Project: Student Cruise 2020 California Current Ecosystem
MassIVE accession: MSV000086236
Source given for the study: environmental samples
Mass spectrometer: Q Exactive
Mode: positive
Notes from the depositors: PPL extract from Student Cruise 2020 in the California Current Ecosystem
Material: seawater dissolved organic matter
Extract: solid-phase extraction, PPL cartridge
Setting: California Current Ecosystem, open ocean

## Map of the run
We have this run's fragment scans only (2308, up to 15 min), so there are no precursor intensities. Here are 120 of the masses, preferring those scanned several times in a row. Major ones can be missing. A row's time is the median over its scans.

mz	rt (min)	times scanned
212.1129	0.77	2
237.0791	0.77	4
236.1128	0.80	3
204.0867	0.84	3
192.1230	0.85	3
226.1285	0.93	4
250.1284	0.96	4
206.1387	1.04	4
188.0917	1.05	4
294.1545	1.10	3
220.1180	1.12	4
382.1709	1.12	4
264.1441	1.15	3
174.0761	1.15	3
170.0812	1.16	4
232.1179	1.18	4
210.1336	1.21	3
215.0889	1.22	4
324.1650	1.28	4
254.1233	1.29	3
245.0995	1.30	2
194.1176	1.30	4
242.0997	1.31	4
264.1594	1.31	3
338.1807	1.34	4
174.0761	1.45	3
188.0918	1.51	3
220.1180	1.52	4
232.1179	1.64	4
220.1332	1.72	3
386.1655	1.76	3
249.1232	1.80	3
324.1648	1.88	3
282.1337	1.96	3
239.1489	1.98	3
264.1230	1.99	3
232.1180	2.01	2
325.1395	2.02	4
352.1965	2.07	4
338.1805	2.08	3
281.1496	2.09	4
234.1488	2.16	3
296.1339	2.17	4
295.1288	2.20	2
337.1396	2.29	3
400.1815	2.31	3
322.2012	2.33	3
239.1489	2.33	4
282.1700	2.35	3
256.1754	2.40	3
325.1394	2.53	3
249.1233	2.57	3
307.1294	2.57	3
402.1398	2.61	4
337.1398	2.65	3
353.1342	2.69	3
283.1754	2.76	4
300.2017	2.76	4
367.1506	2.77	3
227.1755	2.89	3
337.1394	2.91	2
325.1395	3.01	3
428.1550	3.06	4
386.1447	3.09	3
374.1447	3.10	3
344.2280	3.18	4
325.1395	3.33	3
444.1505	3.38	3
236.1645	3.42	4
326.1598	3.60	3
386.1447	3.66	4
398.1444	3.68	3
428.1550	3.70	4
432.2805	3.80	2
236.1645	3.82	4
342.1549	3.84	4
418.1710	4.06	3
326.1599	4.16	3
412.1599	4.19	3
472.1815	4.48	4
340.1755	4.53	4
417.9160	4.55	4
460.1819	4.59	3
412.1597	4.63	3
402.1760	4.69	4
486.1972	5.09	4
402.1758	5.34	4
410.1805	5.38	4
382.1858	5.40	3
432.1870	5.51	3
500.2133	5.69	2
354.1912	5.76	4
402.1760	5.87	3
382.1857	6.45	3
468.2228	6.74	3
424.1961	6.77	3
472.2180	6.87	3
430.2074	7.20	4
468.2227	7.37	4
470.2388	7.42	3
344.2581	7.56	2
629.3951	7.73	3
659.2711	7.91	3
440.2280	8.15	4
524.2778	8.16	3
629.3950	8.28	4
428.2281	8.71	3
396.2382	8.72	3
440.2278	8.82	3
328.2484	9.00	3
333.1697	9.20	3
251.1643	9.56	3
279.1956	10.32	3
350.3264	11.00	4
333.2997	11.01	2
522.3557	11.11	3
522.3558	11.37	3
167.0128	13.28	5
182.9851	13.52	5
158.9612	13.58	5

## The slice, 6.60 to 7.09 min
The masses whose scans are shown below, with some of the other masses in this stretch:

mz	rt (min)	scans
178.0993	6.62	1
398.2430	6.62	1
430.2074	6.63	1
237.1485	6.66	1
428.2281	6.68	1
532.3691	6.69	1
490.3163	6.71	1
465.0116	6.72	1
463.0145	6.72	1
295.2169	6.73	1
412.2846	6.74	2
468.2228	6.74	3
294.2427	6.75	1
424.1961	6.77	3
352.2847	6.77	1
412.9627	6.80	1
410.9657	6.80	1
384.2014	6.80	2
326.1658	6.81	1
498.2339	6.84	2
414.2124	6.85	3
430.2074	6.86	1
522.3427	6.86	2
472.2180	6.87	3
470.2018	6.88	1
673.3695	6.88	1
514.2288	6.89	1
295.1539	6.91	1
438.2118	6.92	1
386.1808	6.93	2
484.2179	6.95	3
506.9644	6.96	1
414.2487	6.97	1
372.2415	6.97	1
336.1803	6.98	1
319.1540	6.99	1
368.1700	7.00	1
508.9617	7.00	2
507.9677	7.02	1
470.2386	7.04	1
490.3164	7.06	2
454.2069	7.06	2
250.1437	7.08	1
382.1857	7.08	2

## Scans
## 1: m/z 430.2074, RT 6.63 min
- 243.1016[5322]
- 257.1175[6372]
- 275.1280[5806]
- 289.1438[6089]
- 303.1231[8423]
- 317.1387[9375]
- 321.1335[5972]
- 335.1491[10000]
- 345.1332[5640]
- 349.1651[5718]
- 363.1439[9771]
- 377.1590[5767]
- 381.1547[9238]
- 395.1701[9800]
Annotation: Likely formula C20H28O9 ([M+NH4]+, ion C20H32NO9+). Confidence 1.00.
Annotated peaks:
- 289.1438 C17H21O4+
- 303.1231 C17H19O5+
- 317.1387 C18H21O5+
- 321.1335 C17H21O6+
- 335.1491 C18H23O6+
- 349.1651 C19H25O6+
- 381.1547 C19H25O8+

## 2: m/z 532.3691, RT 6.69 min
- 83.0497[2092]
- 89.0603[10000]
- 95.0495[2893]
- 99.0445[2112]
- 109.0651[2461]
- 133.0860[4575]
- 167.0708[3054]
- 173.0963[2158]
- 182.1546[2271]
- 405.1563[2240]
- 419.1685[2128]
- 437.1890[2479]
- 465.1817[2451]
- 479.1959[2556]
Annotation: By mass alone: 173.0963 C12H13O+, 167.0708 C9H11O3+, 133.0860 C6H13O3+, 109.0651 C7H9O+, 99.0445 C5H7O2+, 95.0495 C6H7O+, 89.0603 C4H9O2+, 83.0497 C5H7O+. No confident formula. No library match.

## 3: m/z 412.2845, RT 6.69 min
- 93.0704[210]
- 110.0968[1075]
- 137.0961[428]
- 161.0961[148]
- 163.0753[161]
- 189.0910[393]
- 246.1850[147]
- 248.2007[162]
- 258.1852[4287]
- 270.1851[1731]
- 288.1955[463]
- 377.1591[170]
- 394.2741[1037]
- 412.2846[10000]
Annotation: The ion is C26H38NO3+. Confidence 0.97.
Annotated peaks:
- 93.0704 C7H9+
- 110.0968 C7H12N+
- 137.0961 C9H13O+
- 189.0910 C12H13O2+
- 258.1852 C17H24NO+
- 412.2846 precursor

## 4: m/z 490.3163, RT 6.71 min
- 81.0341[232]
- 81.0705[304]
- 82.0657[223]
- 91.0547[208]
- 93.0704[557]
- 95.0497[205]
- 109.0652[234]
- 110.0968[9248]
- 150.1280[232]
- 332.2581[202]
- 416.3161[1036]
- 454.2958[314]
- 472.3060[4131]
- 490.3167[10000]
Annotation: The ion is C28H44NO6+. Confidence 1.00.
Annotated peaks:
- 93.0704 C7H9+
- 110.0968 C7H12N+
- 416.3161 C26H42NO3+ (C2H2O3 lost)
- 472.3060 C28H42NO5+ (H2O lost)
- 490.3167 precursor

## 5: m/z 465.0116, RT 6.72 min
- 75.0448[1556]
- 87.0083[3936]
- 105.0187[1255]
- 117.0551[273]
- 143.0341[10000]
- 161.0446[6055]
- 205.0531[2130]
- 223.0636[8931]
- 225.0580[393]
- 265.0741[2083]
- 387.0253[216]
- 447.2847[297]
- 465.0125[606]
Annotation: By mass alone: 143.0341 C6H7O4+, 105.0187 C3H5O4+, 87.0083 C3H3O3+, 75.0448 C3H7O2+. No confident formula. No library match.

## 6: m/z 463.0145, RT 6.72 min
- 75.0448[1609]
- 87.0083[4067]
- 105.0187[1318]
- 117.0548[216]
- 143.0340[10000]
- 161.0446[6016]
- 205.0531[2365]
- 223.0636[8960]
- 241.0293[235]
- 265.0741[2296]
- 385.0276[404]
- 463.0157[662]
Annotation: By mass alone: 105.0187 C3H5O4+, 87.0083 C3H3O3+, 75.0448 C3H7O2+. No confident formula. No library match.

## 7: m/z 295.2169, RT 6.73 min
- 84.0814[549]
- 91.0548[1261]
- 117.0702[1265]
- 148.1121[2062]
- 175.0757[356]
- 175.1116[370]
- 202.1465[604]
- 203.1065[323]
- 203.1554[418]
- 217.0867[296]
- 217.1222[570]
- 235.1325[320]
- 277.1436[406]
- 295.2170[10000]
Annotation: The ion is C20H27N2+. Confidence 0.99.
Annotated peaks:
- 84.0814 C5H10N+
- 91.0548 C7H7+
- 117.0702 C9H9+
- 148.1121 C10H14N+
- 202.1465 C13H18N2+•
- 203.1554 C13H19N2+ (C7H8 lost)
- 295.2170 precursor

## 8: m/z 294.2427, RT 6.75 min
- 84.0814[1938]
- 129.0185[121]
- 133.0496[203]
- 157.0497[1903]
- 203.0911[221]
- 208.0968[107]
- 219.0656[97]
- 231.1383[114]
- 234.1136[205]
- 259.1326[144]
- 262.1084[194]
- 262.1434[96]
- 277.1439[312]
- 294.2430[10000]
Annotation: Ion formula probably C18H32NO2+. The call may need more than this one scan.

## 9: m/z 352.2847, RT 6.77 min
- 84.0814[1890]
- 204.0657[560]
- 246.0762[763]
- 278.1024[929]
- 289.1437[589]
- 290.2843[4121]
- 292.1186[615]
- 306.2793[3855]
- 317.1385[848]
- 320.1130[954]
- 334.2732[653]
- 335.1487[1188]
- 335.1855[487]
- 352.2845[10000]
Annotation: The ion is C21H38NO3+. Confidence 1.00.
Annotated peaks:
- 84.0814 C5H10N+
- 290.2843 C20H36N+ (CH2O3 lost)
- 306.2793 C20H36NO+ (CH2O2 lost)
- 352.2845 precursor

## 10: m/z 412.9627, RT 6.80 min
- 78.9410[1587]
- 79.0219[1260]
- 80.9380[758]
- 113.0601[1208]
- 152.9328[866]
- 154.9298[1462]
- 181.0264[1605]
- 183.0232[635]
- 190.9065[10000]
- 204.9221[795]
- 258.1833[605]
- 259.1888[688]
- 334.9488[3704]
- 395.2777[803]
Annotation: Reads as inorganic or metal-containing ion. Confidence 0.80.

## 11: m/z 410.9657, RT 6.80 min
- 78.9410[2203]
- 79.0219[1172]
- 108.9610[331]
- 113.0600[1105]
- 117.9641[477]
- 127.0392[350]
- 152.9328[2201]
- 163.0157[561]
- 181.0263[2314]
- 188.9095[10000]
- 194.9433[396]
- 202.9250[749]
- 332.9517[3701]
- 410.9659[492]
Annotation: Reads as inorganic or metal-containing ion. Confidence 0.80.

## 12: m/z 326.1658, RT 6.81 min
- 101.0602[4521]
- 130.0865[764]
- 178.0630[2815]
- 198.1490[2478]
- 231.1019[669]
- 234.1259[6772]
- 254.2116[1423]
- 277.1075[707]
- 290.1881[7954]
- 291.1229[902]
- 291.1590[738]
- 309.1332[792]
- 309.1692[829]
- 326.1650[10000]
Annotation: By mass alone: 101.0602 C5H9O2+. No confident formula. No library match.

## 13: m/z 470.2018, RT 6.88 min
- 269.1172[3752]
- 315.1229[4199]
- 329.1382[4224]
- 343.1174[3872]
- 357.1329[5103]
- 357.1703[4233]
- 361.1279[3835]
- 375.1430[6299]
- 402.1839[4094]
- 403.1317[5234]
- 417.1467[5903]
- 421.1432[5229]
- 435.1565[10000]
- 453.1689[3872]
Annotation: The ion is C22H32NO10+.

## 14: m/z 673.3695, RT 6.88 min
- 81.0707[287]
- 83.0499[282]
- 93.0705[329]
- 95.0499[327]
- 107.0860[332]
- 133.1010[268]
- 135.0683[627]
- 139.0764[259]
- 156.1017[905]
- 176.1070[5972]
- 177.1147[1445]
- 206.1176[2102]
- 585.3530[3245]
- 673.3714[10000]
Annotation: By mass alone: 107.0860 C8H11+, 95.0499 C6H7O+, 93.0705 C7H9+. No confident formula. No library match.

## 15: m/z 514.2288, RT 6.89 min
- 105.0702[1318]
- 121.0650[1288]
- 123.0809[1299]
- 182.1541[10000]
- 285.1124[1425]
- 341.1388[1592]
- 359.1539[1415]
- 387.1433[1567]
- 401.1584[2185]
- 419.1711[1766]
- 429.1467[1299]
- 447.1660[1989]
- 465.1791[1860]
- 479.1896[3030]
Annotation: The ion is C24H36NO11+. Confidence 0.97.
Annotated peaks:
- 105.0702 C8H9+
- 121.0650 C8H9O+
- 123.0809 C8H11O+
- 182.1541 C11H20NO+
- 419.1711 C22H27O8+
- 447.1660 C23H27O9+

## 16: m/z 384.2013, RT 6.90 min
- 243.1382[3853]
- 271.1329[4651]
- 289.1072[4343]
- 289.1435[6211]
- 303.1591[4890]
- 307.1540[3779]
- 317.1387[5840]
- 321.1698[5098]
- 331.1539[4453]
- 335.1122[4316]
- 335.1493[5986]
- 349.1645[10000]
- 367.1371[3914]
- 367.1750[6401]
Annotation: Likely formula C19H26O7 ([M+NH4]+, ion C19H30NO7+). Confidence 1.00.
Annotated peaks:
- 243.1382 C16H19O2+
- 271.1329 C17H19O3+
- 289.1072 C16H17O5+
- 289.1435 C17H21O4+
- 303.1591 C18H23O4+
- 317.1387 C18H21O5+
- 321.1698 C18H25O5+ (CH5NO2 lost)
- 335.1493 C18H23O6+

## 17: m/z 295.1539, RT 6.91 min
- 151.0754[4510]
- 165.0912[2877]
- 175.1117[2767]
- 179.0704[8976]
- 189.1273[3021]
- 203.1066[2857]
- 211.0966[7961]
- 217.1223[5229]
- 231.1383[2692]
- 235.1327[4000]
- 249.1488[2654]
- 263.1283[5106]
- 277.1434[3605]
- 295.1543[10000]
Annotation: Likely formula C16H22O5 ([M+H]+, ion C16H23O5+). Confidence 0.76.
Annotated peaks:
- 151.0754 C9H11O2+
- 165.0912 C10H13O2+
- 175.1117 C12H15O+
- 179.0704 C10H11O3+
- 189.1273 C13H17O+
- 203.1066 C13H15O2+ (C3H8O3 lost)
- 211.0966 C11H15O4+ (C5H8O lost)
- 217.1223 C14H17O2+ (C2H6O3 lost)
- 231.1383 C15H19O2+ (CH2O2 + H2O lost)
- 235.1327 C14H19O3+ (C2H4O2 lost)
- 249.1488 C15H21O3+ (CH2O2 lost)
- 263.1283 C15H19O4+ (CH4O lost)
- 277.1434 C16H21O4+ (H2O lost)
- 295.1543 precursor

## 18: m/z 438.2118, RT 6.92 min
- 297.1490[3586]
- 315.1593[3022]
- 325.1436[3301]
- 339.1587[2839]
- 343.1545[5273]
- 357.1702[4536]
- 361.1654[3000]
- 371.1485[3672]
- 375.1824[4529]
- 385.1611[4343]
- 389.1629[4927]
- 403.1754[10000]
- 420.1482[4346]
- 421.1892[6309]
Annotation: Likely formula C22H28O8 ([M+NH4]+, ion C22H32NO8+). Confidence 0.96.
Annotated peaks:
- 297.1490 C19H21O3+
- 315.1593 C19H23O4+
- 325.1436 C20H21O4+
- 343.1545 C20H23O5+
- 357.1702 C21H25O5+
- 361.1654 C20H25O6+ (C2H7NO2 lost)
- 375.1824 C21H27O6+ (CH5NO2 lost)
- 403.1754 C22H27O7+ (H2O + NH3 lost)

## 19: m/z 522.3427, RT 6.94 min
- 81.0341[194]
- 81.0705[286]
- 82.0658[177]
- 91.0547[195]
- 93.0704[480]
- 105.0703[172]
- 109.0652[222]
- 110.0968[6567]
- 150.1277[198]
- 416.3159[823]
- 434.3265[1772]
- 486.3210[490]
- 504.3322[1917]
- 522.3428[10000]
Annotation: The ion is C29H48NO7+. Confidence 0.99.
Annotated peaks:
- 81.0705 C6H9+
- 93.0704 C7H9+
- 110.0968 C7H12N+
- 504.3322 C29H46NO6+ (H2O lost)
- 522.3428 precursor

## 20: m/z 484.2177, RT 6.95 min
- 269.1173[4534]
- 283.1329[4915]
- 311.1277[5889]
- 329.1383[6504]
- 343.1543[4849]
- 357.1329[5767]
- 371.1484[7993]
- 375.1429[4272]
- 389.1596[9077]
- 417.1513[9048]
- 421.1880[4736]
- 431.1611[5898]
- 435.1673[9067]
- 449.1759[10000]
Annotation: Likely formula C23H30O10 ([M+NH4]+, ion C23H34NO10+).

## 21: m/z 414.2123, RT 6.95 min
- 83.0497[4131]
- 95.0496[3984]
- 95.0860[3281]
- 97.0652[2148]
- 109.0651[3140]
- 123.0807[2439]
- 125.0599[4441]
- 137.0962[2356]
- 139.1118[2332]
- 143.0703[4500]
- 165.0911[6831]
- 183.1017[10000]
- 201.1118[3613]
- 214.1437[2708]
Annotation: The ion is C20H32NO8+. Confidence 1.00.
Annotated peaks:
- 83.0497 C5H7O+
- 95.0496 C6H7O+
- 95.0860 C7H11+
- 97.0652 C6H9O+
- 109.0651 C7H9O+
- 123.0807 C8H11O+
- 125.0599 C7H9O2+
- 137.0962 C9H13O+
- 139.1118 C9H15O+
- 143.0703 C7H11O3+
- 165.0911 C10H13O2+
- 183.1017 C10H15O3+
- 214.1437 C11H20NO3+

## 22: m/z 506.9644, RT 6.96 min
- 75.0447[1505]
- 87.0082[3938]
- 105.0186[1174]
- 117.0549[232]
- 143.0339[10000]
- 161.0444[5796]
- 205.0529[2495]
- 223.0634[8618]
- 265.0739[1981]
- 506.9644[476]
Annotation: By mass alone: 105.0186 C3H5O4+, 87.0082 C3H3O3+, 75.0447 C3H7O2+. No confident formula. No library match.

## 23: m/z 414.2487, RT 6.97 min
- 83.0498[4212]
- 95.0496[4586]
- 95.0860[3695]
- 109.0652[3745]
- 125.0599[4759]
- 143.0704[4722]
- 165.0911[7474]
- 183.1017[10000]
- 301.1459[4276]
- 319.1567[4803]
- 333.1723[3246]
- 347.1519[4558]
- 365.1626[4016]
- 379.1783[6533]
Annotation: Likely formula C21H32O7 ([M+NH4]+, ion C21H36NO7+). Confidence 0.92.
Annotated peaks:
- 83.0498 C5H7O+
- 95.0496 C6H7O+
- 95.0860 C7H11+
- 109.0652 C7H9O+
- 125.0599 C7H9O2+
- 143.0704 C7H11O3+
- 165.0911 C10H13O2+
- 183.1017 C10H15O3+

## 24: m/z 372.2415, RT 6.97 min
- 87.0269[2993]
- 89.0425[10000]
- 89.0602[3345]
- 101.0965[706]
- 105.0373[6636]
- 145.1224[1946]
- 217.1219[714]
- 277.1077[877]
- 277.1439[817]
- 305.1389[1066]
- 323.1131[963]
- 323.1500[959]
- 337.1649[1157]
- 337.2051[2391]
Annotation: Likely formula C16H34O6S ([M+NH4]+, ion C16H38NO6S+). Confidence 0.82.
Annotated peaks:
- 87.0269 C4H7S+
- 89.0425 C4H9S+
- 89.0602 C4H9O2+
- 101.0965 C6H13O+
- 105.0373 C4H9OS+
- 145.1224 C8H17O2+
- 337.2051 C16H33O5S+ (H2O + NH3 lost)

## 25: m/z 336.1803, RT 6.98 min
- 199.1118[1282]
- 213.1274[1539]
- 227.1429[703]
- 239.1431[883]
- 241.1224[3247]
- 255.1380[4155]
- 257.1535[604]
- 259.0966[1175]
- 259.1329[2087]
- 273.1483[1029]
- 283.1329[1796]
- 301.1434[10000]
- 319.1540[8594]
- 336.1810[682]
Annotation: Likely formula C18H22O5 ([M+NH4]+, ion C18H26NO5+).

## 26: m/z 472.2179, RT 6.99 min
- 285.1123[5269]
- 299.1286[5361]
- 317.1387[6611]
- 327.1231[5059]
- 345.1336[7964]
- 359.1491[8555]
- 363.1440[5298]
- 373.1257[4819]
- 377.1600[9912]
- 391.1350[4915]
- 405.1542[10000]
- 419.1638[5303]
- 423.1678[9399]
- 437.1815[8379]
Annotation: Likely formula C22H30O10 ([M+NH4]+, ion C22H34NO10+). Confidence 0.96.
Annotated peaks:
- 327.1231 C19H19O5+
- 345.1336 C19H21O6+
- 359.1491 C20H23O6+
- 363.1440 C19H23O7+
- 377.1600 C20H25O7+
- 437.1815 C22H29O9+ (H2O + NH3 lost)

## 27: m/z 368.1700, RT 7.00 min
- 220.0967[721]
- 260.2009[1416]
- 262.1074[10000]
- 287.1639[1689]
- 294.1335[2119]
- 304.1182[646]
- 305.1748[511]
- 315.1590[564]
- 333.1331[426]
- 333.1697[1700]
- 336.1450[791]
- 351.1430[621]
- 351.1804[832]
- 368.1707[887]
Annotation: Ion formula probably C18H26NO7+. Confidence 0.62.
Annotated peaks:
- 220.0967 C12H14NO3+
- 262.1074 C14H16NO4+
- 304.1182 C16H18NO5+
- 336.1450 C17H22NO6+ (CH4O lost)
- 368.1707 precursor

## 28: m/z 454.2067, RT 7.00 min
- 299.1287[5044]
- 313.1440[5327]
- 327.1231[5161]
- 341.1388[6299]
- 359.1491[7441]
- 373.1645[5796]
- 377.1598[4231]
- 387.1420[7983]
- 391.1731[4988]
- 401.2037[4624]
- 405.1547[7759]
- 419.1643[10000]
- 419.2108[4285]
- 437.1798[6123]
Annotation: Likely formula C22H28O9 ([M+NH4]+, ion C22H32NO9+). Confidence 0.98.
Annotated peaks:
- 313.1440 C19H21O4+
- 327.1231 C19H19O5+
- 341.1388 C20H21O5+
- 359.1491 C20H23O6+
- 377.1598 C20H25O7+ (C2H7NO2 lost)
- 405.1547 C21H25O8+

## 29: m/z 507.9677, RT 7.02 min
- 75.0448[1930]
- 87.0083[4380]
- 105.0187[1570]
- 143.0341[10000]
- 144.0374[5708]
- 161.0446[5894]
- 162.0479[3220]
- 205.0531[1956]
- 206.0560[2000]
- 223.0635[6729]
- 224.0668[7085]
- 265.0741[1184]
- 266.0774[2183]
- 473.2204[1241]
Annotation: By mass alone: 143.0341 C6H7O4+, 105.0187 C3H5O4+, 87.0083 C3H3O3+, 75.0448 C3H7O2+. No confident formula. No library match.

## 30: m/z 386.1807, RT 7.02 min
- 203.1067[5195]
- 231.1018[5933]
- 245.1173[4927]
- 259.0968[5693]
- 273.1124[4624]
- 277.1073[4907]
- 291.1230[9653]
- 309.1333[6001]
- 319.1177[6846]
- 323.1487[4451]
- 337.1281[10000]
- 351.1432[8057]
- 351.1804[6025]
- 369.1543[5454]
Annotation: The ion is C18H28NO8+. Confidence 1.00.
Annotated peaks:
- 203.1067 C13H15O2+
- 245.1173 C15H17O3+
- 259.0968 C15H15O4+
- 273.1124 C16H17O4+
- 277.1073 C15H17O5+
- 291.1230 C16H19O5+
- 309.1333 C16H21O6+ (C2H7NO2 lost)
- 319.1177 C17H19O6+

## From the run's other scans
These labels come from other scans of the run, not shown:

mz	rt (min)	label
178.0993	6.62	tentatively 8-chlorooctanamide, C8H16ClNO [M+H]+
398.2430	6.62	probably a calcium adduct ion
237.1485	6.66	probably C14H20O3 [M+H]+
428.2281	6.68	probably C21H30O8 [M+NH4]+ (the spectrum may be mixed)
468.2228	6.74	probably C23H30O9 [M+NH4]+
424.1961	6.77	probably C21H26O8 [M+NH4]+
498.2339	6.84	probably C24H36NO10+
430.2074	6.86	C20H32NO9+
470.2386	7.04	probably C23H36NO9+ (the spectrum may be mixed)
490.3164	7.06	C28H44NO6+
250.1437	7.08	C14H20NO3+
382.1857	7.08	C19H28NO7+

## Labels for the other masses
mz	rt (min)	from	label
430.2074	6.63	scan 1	probably C20H28O9 [M+NH4]+
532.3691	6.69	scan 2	unlabelled
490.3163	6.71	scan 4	C28H44NO6+
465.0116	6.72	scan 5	unlabelled
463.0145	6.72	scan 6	unlabelled
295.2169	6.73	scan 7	C20H27N2+
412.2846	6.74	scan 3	C26H38NO3+
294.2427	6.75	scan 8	tentatively C18H32NO2+
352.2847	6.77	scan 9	C21H38NO3+
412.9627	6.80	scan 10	probably an inorganic or metal-containing ion
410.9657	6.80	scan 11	probably an inorganic or metal-containing ion
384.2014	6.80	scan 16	probably C19H26O7 [M+NH4]+
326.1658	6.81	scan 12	unlabelled
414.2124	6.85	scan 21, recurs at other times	C20H32NO8+ (perhaps background, or a peak's tail)
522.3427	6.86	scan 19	C29H48NO7+
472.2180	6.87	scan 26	probably C22H30O10 [M+NH4]+
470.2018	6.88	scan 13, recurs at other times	probably C22H32NO10+ (perhaps background, or a peak's tail)
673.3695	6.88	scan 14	unlabelled
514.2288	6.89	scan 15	C24H36NO11+
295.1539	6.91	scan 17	probably C16H22O5 [M+H]+
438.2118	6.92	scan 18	probably C22H28O8 [M+NH4]+
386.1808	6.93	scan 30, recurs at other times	C18H28NO8+ (perhaps background, or a peak's tail)
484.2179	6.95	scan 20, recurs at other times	probably C23H30O10 [M+NH4]+ (perhaps background, or a peak's tail)
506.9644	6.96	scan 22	unlabelled
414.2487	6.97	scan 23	probably C21H32O7 [M+NH4]+
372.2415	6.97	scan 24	probably C16H34O6S [M+NH4]+
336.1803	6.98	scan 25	probably C18H22O5 [M+NH4]+
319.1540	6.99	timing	probably [M+H]+ of the molecule that gives 336.1803 (C18H22O5)
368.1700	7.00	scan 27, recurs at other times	tentatively C18H26NO7+ (perhaps background, or a peak's tail)
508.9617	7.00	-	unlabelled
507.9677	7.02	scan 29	unlabelled
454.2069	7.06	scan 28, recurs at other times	probably C22H28O9 [M+NH4]+ (perhaps background, or a peak's tail)

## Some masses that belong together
- At 6.98 min, 2 masses probably come from one molecule, C18H22O5: 336.1803 [M+NH4]+ and 319.1540 [M+H]+.